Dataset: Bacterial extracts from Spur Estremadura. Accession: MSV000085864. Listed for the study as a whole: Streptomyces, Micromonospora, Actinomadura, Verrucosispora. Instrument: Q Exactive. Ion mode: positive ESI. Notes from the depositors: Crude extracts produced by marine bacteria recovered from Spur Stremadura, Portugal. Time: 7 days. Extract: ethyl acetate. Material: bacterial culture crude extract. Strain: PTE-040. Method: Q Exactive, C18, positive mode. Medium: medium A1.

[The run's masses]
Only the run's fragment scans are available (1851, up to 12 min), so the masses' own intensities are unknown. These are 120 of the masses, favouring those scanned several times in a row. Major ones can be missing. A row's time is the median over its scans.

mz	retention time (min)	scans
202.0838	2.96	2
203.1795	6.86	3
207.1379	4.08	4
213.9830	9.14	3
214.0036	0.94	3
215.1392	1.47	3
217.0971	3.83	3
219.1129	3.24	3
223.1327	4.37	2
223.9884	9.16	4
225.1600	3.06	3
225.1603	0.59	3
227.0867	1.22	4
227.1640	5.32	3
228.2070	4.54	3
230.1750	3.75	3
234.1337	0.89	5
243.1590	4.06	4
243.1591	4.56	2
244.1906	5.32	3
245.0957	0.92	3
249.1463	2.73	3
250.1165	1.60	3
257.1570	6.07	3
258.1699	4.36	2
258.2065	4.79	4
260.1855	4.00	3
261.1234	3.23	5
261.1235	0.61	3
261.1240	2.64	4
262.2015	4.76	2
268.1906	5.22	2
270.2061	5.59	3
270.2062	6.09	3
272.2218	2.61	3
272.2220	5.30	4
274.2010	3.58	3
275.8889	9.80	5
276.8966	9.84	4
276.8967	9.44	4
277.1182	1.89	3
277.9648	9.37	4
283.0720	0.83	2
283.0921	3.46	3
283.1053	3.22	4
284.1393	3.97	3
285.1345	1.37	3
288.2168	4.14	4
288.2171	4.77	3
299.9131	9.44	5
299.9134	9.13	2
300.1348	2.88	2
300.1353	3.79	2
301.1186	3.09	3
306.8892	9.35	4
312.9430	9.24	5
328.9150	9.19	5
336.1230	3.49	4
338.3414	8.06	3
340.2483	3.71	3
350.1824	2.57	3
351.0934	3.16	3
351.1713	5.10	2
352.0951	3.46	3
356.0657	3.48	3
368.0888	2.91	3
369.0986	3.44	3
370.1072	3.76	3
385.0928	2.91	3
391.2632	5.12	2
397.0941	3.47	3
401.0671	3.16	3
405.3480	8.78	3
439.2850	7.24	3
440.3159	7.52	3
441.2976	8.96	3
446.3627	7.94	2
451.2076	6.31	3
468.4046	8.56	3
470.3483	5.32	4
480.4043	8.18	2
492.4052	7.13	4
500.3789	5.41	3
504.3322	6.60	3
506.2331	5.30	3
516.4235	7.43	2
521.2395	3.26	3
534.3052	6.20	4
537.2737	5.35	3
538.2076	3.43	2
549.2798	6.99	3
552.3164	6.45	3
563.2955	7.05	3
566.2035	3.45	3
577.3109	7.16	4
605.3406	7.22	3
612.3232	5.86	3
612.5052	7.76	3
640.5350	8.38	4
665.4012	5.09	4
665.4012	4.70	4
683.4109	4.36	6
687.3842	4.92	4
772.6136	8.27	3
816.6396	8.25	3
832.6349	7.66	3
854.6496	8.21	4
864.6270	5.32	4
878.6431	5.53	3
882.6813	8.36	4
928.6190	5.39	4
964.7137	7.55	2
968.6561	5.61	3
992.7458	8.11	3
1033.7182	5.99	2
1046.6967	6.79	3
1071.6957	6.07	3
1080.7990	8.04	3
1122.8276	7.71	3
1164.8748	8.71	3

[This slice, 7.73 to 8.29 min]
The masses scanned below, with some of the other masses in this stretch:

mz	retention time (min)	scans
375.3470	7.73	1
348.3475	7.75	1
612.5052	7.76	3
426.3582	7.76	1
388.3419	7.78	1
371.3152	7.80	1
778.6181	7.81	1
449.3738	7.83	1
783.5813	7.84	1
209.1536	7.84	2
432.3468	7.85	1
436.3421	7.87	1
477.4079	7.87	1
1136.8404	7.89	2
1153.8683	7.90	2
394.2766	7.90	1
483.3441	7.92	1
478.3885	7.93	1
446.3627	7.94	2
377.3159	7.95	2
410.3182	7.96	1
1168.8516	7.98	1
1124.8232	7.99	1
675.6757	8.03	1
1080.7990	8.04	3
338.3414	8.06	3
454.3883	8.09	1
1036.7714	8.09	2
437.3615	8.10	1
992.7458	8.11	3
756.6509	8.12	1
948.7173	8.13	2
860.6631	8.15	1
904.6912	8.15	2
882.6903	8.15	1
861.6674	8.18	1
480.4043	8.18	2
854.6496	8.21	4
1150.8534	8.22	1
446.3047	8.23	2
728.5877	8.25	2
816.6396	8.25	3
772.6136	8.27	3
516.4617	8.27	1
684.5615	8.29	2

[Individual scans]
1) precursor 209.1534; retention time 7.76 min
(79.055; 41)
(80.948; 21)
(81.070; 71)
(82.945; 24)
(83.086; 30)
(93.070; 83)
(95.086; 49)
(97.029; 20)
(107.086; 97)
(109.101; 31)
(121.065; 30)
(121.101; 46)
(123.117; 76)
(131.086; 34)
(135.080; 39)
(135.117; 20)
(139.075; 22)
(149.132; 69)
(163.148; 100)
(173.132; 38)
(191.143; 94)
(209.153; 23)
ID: Composition C13H21O2+; not identified further. Estimated probability 1.00.
Peak assignments: 79.055 C6H7+; 81.070 C6H9+; 83.086 C6H11+; 93.070 C7H9+; 95.086 C7H11+; 97.029 C5H5O2+; 107.086 C8H11+; 109.101 C8H13+; 121.065 C8H9O+ loss of C5H12O; 121.101 C9H13+ loss of C4H8O2; 123.117 C9H15+ loss of C4H6O2; 131.086 C10H11+; 135.080 C9H11O+ loss of C4H10O; 135.117 C10H15+ loss of C3H6O2; 139.075 C8H11O2+ loss of C5H10; 149.132 C11H17+ loss of C2H4O2; 163.148 C12H19+ loss of CH2O2; 173.132 C13H17+ loss of 2 H2O; 191.143 C13H19O+ loss of H2O; 209.153 C13H21O2+ precursor

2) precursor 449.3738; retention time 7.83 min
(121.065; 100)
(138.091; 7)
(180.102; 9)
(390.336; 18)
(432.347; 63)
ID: Composition C27H49N2O3+; not identified further. Estimated probability 0.99.
Peak assignments: 121.065 C8H9O+; 138.091 C8H12NO+; 180.102 C10H14NO2+; 390.336 C25H44NO2+ loss of C2H5NO; 432.347 C27H46NO3+ loss of NH3

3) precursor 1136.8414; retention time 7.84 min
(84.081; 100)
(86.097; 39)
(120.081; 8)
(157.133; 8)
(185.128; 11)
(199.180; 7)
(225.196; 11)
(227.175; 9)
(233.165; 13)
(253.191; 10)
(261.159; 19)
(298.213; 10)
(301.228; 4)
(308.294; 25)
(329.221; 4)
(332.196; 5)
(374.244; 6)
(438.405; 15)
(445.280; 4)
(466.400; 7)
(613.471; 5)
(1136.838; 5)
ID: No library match. No formula scored well. Low-mass fragments fit 157.133 C8H17N2O+, 120.081 C8H10N+, 86.097 C5H12N+, 84.081 C5H10N+. Often a marker: 86.097 (leucine or isoleucine immonium), 84.081 (lysine or pipecolate immonium); isomers are possible.

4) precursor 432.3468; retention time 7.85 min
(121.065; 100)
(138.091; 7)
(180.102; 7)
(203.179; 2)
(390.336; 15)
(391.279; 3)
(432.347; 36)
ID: Composition C27H46NO3+; not identified further. Another ion of the same compound would help confirm this. Estimated probability 0.93.
Peak assignments: 121.065 C8H9O+; 138.091 C8H12NO+; 180.102 C10H14NO2+; 390.336 C25H44NO2+ loss of C2H2O; 432.347 C27H46NO3+ precursor

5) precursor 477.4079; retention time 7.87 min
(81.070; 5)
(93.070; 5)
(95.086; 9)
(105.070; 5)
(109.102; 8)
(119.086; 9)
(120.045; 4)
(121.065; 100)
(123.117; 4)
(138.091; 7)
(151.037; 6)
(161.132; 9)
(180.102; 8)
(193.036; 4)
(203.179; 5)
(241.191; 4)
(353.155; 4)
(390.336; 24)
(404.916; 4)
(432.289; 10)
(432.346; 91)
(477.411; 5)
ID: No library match. No formula scored well. Low-mass fragments fit 161.132 C12H17+, 138.091 C8H12NO+, 121.065 C8H9O+, 119.086 C9H11+, 109.102 C8H13+, 105.070 C8H9+, 95.086 C7H11+.

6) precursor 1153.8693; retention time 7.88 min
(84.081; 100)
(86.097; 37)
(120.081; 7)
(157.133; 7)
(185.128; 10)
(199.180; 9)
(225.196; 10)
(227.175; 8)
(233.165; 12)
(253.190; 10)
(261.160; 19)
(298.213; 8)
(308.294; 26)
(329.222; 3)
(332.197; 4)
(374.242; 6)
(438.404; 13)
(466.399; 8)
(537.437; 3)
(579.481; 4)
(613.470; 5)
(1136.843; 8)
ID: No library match. No formula scored well. Low-mass fragments fit 157.133 C8H17N2O+, 120.081 C8H10N+, 86.097 C5H12N+, 84.081 C5H10N+. Often a marker: 86.097 (leucine or isoleucine immonium), 84.081 (lysine or pipecolate immonium); isomers are possible.

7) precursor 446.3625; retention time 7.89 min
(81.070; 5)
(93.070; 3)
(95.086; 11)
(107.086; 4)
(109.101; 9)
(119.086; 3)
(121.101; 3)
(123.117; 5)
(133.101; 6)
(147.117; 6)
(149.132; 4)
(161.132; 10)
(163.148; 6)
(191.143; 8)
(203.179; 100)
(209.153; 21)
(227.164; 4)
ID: C28H48NO3+; most likely C28H44O3 as [M+NH4]+. No structure assigned. Estimated probability 0.95. Class: Prenol lipids.
Peak assignments: 81.070 C6H9+; 95.086 C7H11+; 107.086 C8H11+; 109.101 C8H13+; 123.117 C9H15+; 133.101 C10H13+; 147.117 C11H15+; 149.132 C11H17+; 161.132 C12H17+; 163.148 C12H19+; 191.143 C13H19O+; 203.179 C15H23+; 209.153 C13H21O2+

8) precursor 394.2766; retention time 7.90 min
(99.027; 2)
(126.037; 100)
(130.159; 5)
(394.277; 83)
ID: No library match. Formula candidates: C23H40NO2S+ 0.70. The first would be C23H39NO2S as [M+H]+. Under C23H40NO2S+: assigned product ions: 130.159 C8H20N+, 126.037 C6H8NS+.

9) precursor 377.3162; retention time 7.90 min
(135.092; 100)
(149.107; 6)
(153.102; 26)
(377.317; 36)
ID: C23H41N2O2+; most likely C23H40N2O2 as [M+H]+. No structure assigned. Estimated probability 0.78.
Structure candidates for C23H40N2O2 [M+H]+, most likely first: CCCCCCCCCCCCCCC(=O)OCc1nc(C)c(C)nc1C (in silico) 0.18; none of these 0.82
Peak assignments: 135.092 C8H11N2+; 149.107 C9H13N2+; 153.102 C8H13N2O+; 377.317 C23H41N2O2+ precursor

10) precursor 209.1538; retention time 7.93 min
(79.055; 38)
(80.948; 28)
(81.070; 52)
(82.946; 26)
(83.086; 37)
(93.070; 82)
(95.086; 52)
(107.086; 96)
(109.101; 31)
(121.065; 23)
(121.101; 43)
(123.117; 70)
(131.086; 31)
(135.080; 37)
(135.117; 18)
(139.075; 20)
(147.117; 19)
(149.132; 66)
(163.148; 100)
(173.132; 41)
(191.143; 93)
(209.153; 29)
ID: Composition C13H21O2+; not identified further. Estimated probability 1.00.
Peak assignments: 79.055 C6H7+; 81.070 C6H9+; 83.086 C6H11+; 93.070 C7H9+; 95.086 C7H11+; 107.086 C8H11+; 109.101 C8H13+; 121.065 C8H9O+ loss of C5H12O; 121.101 C9H13+ loss of C4H8O2; 123.117 C9H15+ loss of C4H6O2; 131.086 C10H11+; 135.080 C9H11O+ loss of C4H10O; 135.117 C10H15+ loss of C3H6O2; 139.075 C8H11O2+ loss of C5H10; 147.117 C11H15+ loss of C2H6O2; 149.132 C11H17+ loss of C2H4O2; 163.148 C12H19+ loss of CH2O2; 173.132 C13H17+ loss of 2 H2O; 191.143 C13H19O+ loss of H2O; 209.153 C13H21O2+ precursor

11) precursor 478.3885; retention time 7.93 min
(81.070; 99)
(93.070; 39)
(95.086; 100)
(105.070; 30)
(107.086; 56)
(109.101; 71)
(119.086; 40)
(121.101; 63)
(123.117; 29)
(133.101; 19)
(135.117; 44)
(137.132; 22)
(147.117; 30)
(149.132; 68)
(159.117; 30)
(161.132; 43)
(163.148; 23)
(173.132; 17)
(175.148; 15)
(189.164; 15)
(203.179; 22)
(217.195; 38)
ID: Composition C29H52NO4+; not identified further. Estimated probability 0.99.
Peak assignments: 81.070 C6H9+; 93.070 C7H9+; 95.086 C7H11+; 105.070 C8H9+; 107.086 C8H11+; 109.101 C8H13+; 119.086 C9H11+; 121.101 C9H13+; 123.117 C9H15+; 133.101 C10H13+; 135.117 C10H15+; 137.132 C10H17+; 147.117 C11H15+; 149.132 C11H17+; 159.117 C12H15+; 161.132 C12H17+; 163.148 C12H19+; 173.132 C13H17+; 175.148 C13H19+; 189.164 C14H21+; 203.179 C15H23+; 217.195 C16H25+

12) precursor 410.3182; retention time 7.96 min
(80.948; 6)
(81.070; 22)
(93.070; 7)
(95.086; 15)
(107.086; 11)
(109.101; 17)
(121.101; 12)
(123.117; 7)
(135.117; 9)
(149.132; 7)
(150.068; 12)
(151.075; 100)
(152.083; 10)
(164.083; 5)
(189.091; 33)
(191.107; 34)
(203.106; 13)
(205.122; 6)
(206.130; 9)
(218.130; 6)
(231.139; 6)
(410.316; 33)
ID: Formula only (level 4): ion C28H42O2+; adduct uncertain.
Peak assignments: 81.070 C6H9+; 93.070 C7H9+; 95.086 C7H11+; 107.086 C8H11+; 109.101 C8H13+; 121.101 C9H13+; 123.117 C9H15+; 135.117 C10H15+; 149.132 C11H17+; 150.068 C9H10O2+•; 151.075 C9H11O2+; 189.091 C12H13O2+; 191.107 C12H15O2+; 203.106 C13H15O2+; 205.122 C13H17O2+; 231.139 C15H19O2+; 410.316 C28H42O2+ precursor

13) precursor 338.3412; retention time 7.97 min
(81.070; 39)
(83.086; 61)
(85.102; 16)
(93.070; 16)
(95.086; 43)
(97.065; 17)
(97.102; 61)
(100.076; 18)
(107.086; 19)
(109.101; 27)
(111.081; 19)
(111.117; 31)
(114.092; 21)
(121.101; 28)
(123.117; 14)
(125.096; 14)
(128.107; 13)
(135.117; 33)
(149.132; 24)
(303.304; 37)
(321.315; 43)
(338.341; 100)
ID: Composition C22H44NO+; not identified further. Estimated probability 1.00. Class: Fatty Acyls. Possibly formed in the source.
Peak assignments: 81.070 C6H9+; 83.086 C6H11+; 85.102 C6H13+; 93.070 C7H9+; 95.086 C7H11+; 97.065 C6H9O+; 97.102 C7H13+; 100.076 C5H10NO+; 107.086 C8H11+; 109.101 C8H13+; 111.081 C7H11O+; 111.117 C8H15+; 114.092 C6H12NO+; 121.101 C9H13+; 123.117 C9H15+; 125.096 C8H13O+; 128.107 C7H14NO+; 135.117 C10H15+; 149.132 C11H17+; 303.304 C22H39+ loss of H2O + NH3; 321.315 C22H41O+ loss of NH3; 338.341 C22H44NO+ precursor

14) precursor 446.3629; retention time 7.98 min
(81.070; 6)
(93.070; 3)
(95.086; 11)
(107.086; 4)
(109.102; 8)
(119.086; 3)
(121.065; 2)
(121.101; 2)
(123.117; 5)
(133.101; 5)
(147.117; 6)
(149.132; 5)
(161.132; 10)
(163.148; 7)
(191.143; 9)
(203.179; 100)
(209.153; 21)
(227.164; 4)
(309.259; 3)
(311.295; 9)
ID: C28H48NO3+; most likely C28H44O3 as [M+NH4]+. No structure assigned. Estimated probability 0.95.
Peak assignments: 81.070 C6H9+; 95.086 C7H11+; 107.086 C8H11+; 109.102 C8H13+; 123.117 C9H15+; 133.101 C10H13+; 147.117 C11H15+; 149.132 C11H17+; 161.132 C12H17+; 163.148 C12H19+; 191.143 C13H19O+; 203.179 C15H23+; 209.153 C13H21O2+; 311.295 C20H39O2+

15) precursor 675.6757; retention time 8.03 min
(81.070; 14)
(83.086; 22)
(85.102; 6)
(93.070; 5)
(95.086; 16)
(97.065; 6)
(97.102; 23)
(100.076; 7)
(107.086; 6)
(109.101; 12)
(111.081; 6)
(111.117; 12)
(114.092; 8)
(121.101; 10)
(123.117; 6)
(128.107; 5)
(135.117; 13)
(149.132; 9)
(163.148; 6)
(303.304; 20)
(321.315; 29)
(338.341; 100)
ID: Composition C44H87N2O2+; not identified further. Estimated probability 0.99. Class: Fatty Acyls.
Peak assignments: 81.070 C6H9+; 83.086 C6H11+; 85.102 C6H13+; 93.070 C7H9+; 95.086 C7H11+; 97.065 C6H9O+; 97.102 C7H13+; 100.076 C5H10NO+; 107.086 C8H11+; 109.101 C8H13+; 111.081 C7H11O+; 111.117 C8H15+; 114.092 C6H12NO+; 121.101 C9H13+; 123.117 C9H15+; 128.107 C7H14NO+; 135.117 C10H15+; 149.132 C11H17+; 163.148 C12H19+; 303.304 C22H39+; 321.315 C22H41O+; 338.341 C22H44NO+

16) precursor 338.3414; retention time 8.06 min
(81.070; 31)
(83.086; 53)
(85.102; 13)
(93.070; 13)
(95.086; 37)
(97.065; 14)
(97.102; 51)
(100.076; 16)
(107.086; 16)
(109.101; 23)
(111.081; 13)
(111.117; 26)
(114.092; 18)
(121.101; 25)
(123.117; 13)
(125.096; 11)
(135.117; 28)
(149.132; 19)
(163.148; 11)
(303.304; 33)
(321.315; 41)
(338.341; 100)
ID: Composition C22H44NO+; not identified further. Possibly formed in the source. Estimated probability 1.00.
Peak assignments: 81.070 C6H9+; 83.086 C6H11+; 85.102 C6H13+; 93.070 C7H9+; 95.086 C7H11+; 97.065 C6H9O+; 97.102 C7H13+; 100.076 C5H10NO+; 107.086 C8H11+; 109.101 C8H13+; 111.081 C7H11O+; 111.117 C8H15+; 114.092 C6H12NO+; 121.101 C9H13+; 123.117 C9H15+; 125.096 C8H13O+; 135.117 C10H15+; 149.132 C11H17+; 163.148 C12H19+; 303.304 C22H39+ loss of H2O + NH3; 321.315 C22H41O+ loss of NH3; 338.341 C22H44NO+ precursor

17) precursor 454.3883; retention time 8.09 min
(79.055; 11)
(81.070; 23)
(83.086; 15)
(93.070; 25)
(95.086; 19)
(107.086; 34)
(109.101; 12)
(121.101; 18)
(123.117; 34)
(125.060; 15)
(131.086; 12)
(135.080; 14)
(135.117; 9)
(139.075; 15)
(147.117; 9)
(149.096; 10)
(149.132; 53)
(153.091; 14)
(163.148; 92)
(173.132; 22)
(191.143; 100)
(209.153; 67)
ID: C27H52NO4+; most likely C27H48O4 as [M+NH4]+. No structure assigned. Estimated probability 0.99.
Peak assignments: 79.055 C6H7+; 81.070 C6H9+; 83.086 C6H11+; 93.070 C7H9+; 95.086 C7H11+; 107.086 C8H11+; 109.101 C8H13+; 121.101 C9H13+; 123.117 C9H15+; 125.060 C7H9O2+; 131.086 C10H11+; 135.080 C9H11O+; 135.117 C10H15+; 139.075 C8H11O2+; 147.117 C11H15+; 149.096 C10H13O+; 149.132 C11H17+; 153.091 C9H13O2+; 163.148 C12H19+; 173.132 C13H17+; 191.143 C13H19O+; 209.153 C13H21O2+

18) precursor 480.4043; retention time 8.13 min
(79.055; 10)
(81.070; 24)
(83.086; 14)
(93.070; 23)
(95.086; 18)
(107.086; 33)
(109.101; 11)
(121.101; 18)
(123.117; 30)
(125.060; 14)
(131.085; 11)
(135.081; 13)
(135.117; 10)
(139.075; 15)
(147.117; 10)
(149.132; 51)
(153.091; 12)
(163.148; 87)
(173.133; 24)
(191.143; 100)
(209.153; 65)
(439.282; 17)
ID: Composition C29H54NO4+; not identified further. Estimated probability 0.95. Class: Fatty Acyls.
Peak assignments: 79.055 C6H7+; 81.070 C6H9+; 83.086 C6H11+; 93.070 C7H9+; 95.086 C7H11+; 107.086 C8H11+; 109.101 C8H13+; 121.101 C9H13+; 123.117 C9H15+; 125.060 C7H9O2+; 131.085 C10H11+; 135.081 C9H11O+; 135.117 C10H15+; 139.075 C8H11O2+; 147.117 C11H15+; 149.132 C11H17+; 153.091 C9H13O2+; 163.148 C12H19+; 173.133 C13H17+; 191.143 C13H19O+; 209.153 C13H21O2+

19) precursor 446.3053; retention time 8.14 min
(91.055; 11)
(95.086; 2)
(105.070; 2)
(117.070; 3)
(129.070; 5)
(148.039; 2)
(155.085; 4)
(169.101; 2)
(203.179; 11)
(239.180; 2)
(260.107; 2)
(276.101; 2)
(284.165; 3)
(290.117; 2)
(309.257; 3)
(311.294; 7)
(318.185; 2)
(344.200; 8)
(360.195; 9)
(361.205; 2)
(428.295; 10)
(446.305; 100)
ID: Composition C30H40NO2+; not identified further. Estimated probability 0.95.
Peak assignments: 91.055 C7H7+; 95.086 C7H11+; 105.070 C8H9+; 117.070 C9H9+; 129.070 C10H9+; 148.039 C8H6NO2+; 155.085 C12H11+; 169.101 C13H13+; 203.179 C15H23+; 239.180 C18H23+; 260.107 C18H14NO+; 276.101 C18H14NO2+; 284.165 C18H22NO2+; 290.117 C19H16NO2+; 309.257 C23H33+; 318.185 C22H24NO+; 344.200 C24H26NO+; 360.195 C24H26NO2+ loss of C6H14; 428.295 C30H38NO+ loss of H2O; 446.305 C30H40NO2+ precursor

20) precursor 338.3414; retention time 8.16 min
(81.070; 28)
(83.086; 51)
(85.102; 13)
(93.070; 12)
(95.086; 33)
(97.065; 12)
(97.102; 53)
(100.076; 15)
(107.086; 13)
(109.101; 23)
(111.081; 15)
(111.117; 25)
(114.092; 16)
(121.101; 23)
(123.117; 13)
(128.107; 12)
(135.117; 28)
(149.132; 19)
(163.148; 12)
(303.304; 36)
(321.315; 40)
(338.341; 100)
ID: C22H44NO+; most likely C22H43NO as [M+H]+. No structure assigned. Estimated probability 0.97.
Peak assignments: 81.070 C6H9+; 83.086 C6H11+; 85.102 C6H13+; 93.070 C7H9+; 95.086 C7H11+; 97.065 C6H9O+; 97.102 C7H13+; 100.076 C5H10NO+; 107.086 C8H11+; 109.101 C8H13+; 111.081 C7H11O+; 111.117 C8H15+; 114.092 C6H12NO+; 121.101 C9H13+; 123.117 C9H15+; 128.107 C7H14NO+; 135.117 C10H15+; 149.132 C11H17+; 163.148 C12H19+; 303.304 C22H39+ loss of H2O + NH3; 321.315 C22H41O+ loss of NH3; 338.341 C22H44NO+ precursor

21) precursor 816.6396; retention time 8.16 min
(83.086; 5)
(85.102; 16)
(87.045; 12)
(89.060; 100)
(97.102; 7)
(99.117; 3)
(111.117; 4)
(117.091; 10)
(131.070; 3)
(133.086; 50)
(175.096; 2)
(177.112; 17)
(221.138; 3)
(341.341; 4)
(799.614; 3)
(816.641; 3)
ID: C42H90NO13+; most likely C42H86O13 as [M+NH4]+. No structure assigned. Estimated probability 0.97. Class: Organooxygen compounds.
Peak assignments: 83.086 C6H11+; 85.102 C6H13+; 87.045 C4H7O2+; 89.060 C4H9O2+; 97.102 C7H13+; 111.117 C8H15+; 117.091 C6H13O2+; 133.086 C6H13O3+; 177.112 C8H17O4+; 816.641 C42H90NO13+ precursor

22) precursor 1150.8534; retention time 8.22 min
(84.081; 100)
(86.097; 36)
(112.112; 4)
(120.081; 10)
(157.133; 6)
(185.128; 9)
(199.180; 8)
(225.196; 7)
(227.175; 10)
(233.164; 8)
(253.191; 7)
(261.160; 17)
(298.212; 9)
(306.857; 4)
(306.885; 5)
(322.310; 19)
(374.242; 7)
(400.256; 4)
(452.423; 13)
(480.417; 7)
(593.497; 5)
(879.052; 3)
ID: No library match. No formula scored well. Low-mass fragments fit 157.133 C8H17N2O+, 120.081 C8H10N+, 86.097 C5H12N+, 84.081 C5H10N+. Often a marker: 86.097 (leucine or isoleucine immonium), 84.081 (lysine or pipecolate immonium); isomers are possible.

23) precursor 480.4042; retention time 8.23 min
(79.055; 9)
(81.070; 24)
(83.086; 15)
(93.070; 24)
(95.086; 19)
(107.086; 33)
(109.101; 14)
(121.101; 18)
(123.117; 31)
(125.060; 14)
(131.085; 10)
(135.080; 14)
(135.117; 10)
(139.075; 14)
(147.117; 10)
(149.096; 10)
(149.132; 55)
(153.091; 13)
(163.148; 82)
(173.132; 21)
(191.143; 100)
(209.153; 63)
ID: Composition C29H54NO4+; not identified further. Estimated probability 0.95.
Peak assignments: 79.055 C6H7+; 81.070 C6H9+; 83.086 C6H11+; 93.070 C7H9+; 95.086 C7H11+; 107.086 C8H11+; 109.101 C8H13+; 121.101 C9H13+; 123.117 C9H15+; 125.060 C7H9O2+; 131.085 C10H11+; 135.080 C9H11O+; 135.117 C10H15+; 139.075 C8H11O2+; 147.117 C11H15+; 149.096 C10H13O+; 149.132 C11H17+; 153.091 C9H13O2+; 163.148 C12H19+; 173.132 C13H17+; 191.143 C13H19O+; 209.153 C13H21O2+

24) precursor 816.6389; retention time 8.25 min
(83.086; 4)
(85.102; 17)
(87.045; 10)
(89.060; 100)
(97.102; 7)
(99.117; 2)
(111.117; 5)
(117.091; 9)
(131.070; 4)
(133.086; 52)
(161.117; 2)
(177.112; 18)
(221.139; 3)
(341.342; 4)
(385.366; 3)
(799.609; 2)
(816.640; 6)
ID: C42H90NO13+; most likely C42H86O13 as [M+NH4]+. No structure assigned. Estimated probability 0.97.
Peak assignments: 83.086 C6H11+; 85.102 C6H13+; 87.045 C4H7O2+; 89.060 C4H9O2+; 97.102 C7H13+; 111.117 C8H15+; 117.091 C6H13O2+; 133.086 C6H13O3+; 177.112 C8H17O4+; 816.640 C42H90NO13+ precursor

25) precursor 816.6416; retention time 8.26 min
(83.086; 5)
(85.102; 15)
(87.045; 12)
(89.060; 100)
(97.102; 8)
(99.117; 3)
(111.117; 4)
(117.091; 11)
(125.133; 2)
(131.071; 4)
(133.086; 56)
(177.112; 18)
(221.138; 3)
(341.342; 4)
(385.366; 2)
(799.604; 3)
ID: C42H90NO13+; most likely C42H86O13 as [M+NH4]+. No structure assigned. Estimated probability 0.97.
Peak assignments: 83.086 C6H11+; 85.102 C6H13+; 87.045 C4H7O2+; 89.060 C4H9O2+; 97.102 C7H13+; 111.117 C8H15+; 117.091 C6H13O2+; 133.086 C6H13O3+; 177.112 C8H17O4+

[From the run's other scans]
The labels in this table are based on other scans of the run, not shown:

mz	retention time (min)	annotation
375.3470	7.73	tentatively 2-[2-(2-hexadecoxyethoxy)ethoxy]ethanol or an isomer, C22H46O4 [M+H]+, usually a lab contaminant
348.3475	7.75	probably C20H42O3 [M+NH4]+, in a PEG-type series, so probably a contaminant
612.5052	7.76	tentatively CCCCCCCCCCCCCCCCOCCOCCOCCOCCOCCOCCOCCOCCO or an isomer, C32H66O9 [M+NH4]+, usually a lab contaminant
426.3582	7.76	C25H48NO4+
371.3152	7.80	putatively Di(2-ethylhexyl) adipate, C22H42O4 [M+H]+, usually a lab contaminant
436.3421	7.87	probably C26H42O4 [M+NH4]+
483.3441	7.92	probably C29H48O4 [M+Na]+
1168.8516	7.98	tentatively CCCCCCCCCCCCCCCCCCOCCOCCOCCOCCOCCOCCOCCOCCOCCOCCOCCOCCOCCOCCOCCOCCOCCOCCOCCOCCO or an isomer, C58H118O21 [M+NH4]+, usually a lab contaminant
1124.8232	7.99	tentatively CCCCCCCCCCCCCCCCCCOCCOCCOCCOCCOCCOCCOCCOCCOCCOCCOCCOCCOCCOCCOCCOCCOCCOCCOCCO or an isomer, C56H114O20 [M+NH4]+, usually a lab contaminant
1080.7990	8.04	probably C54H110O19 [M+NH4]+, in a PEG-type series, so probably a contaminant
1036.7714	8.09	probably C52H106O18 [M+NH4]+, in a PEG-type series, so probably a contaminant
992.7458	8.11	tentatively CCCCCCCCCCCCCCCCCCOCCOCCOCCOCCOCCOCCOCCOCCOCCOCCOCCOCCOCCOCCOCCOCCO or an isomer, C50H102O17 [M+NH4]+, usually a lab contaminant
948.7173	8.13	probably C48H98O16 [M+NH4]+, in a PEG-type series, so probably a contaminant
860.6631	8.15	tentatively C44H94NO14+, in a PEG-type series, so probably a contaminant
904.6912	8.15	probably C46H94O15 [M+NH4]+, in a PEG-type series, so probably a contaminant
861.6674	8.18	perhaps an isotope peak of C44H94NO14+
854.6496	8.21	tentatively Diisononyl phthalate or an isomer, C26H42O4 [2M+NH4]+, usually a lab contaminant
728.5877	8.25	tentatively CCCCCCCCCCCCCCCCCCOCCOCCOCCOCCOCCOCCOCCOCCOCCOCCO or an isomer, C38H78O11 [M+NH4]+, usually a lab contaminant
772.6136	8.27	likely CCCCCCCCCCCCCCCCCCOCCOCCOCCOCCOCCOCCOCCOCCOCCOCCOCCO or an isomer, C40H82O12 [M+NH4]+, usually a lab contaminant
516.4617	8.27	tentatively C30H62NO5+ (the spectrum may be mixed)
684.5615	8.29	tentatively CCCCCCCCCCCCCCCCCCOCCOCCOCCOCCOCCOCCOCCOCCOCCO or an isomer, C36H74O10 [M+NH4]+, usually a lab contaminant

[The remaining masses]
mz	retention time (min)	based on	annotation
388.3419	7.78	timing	probably [M+NH4]+ of the molecule that gives 371.3152 (putatively Di(2-ethylhexyl) adipate), usually a lab contaminant
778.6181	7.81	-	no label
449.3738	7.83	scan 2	C27H49N2O3+
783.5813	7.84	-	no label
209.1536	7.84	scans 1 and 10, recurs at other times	C13H21O2+ (perhaps background, or a peak's tail)
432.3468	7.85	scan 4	probably C27H46NO3+
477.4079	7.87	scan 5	no label
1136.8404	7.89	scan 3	no label
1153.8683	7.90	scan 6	no label
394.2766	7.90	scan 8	no label
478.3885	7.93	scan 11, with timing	probably [M+NH4]+ of the molecule that gives 483.3441 (C29H48O4)
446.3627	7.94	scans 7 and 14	probably C28H44O3 [M+NH4]+
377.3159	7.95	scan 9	probably C23H40N2O2 [M+H]+
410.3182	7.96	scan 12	C28H42O2+
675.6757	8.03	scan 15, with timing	probably [2M+H]+ of the molecule that gives 338.3414 (C22H43NO)
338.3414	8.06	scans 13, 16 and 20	probably C22H43NO [M+H]+
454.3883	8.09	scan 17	probably C27H48O4 [M+NH4]+
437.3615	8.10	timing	probably [M+H]+ of the molecule that gives 454.3883 (C27H48O4)
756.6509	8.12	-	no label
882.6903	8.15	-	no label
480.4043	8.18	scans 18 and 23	C29H54NO4+
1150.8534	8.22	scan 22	no label
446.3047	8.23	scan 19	C30H40NO2+
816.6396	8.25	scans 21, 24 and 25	probably C42H86O13 [M+NH4]+, in a PEG-type series, so probably a contaminant

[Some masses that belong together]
- At 7.80 min, 2 masses probably come from one molecule, putatively Di(2-ethylhexyl) adipate (C22H42O4), usually a lab contaminant: 371.3152 [M+H]+ and 388.3419 [M+NH4]+.
- At 7.92 min, 2 masses probably come from one molecule, C29H48O4: 483.3441 [M+Na]+ and 478.3885 [M+NH4]+.
- At 8.06 min, 2 masses probably come from one molecule, C22H43NO: 338.3414 [M+H]+ and 675.6757 [2M+H]+.
- At 8.09 min, 2 masses probably come from one molecule, C27H48O4: 454.3883 [M+NH4]+ and 437.3615 [M+H]+.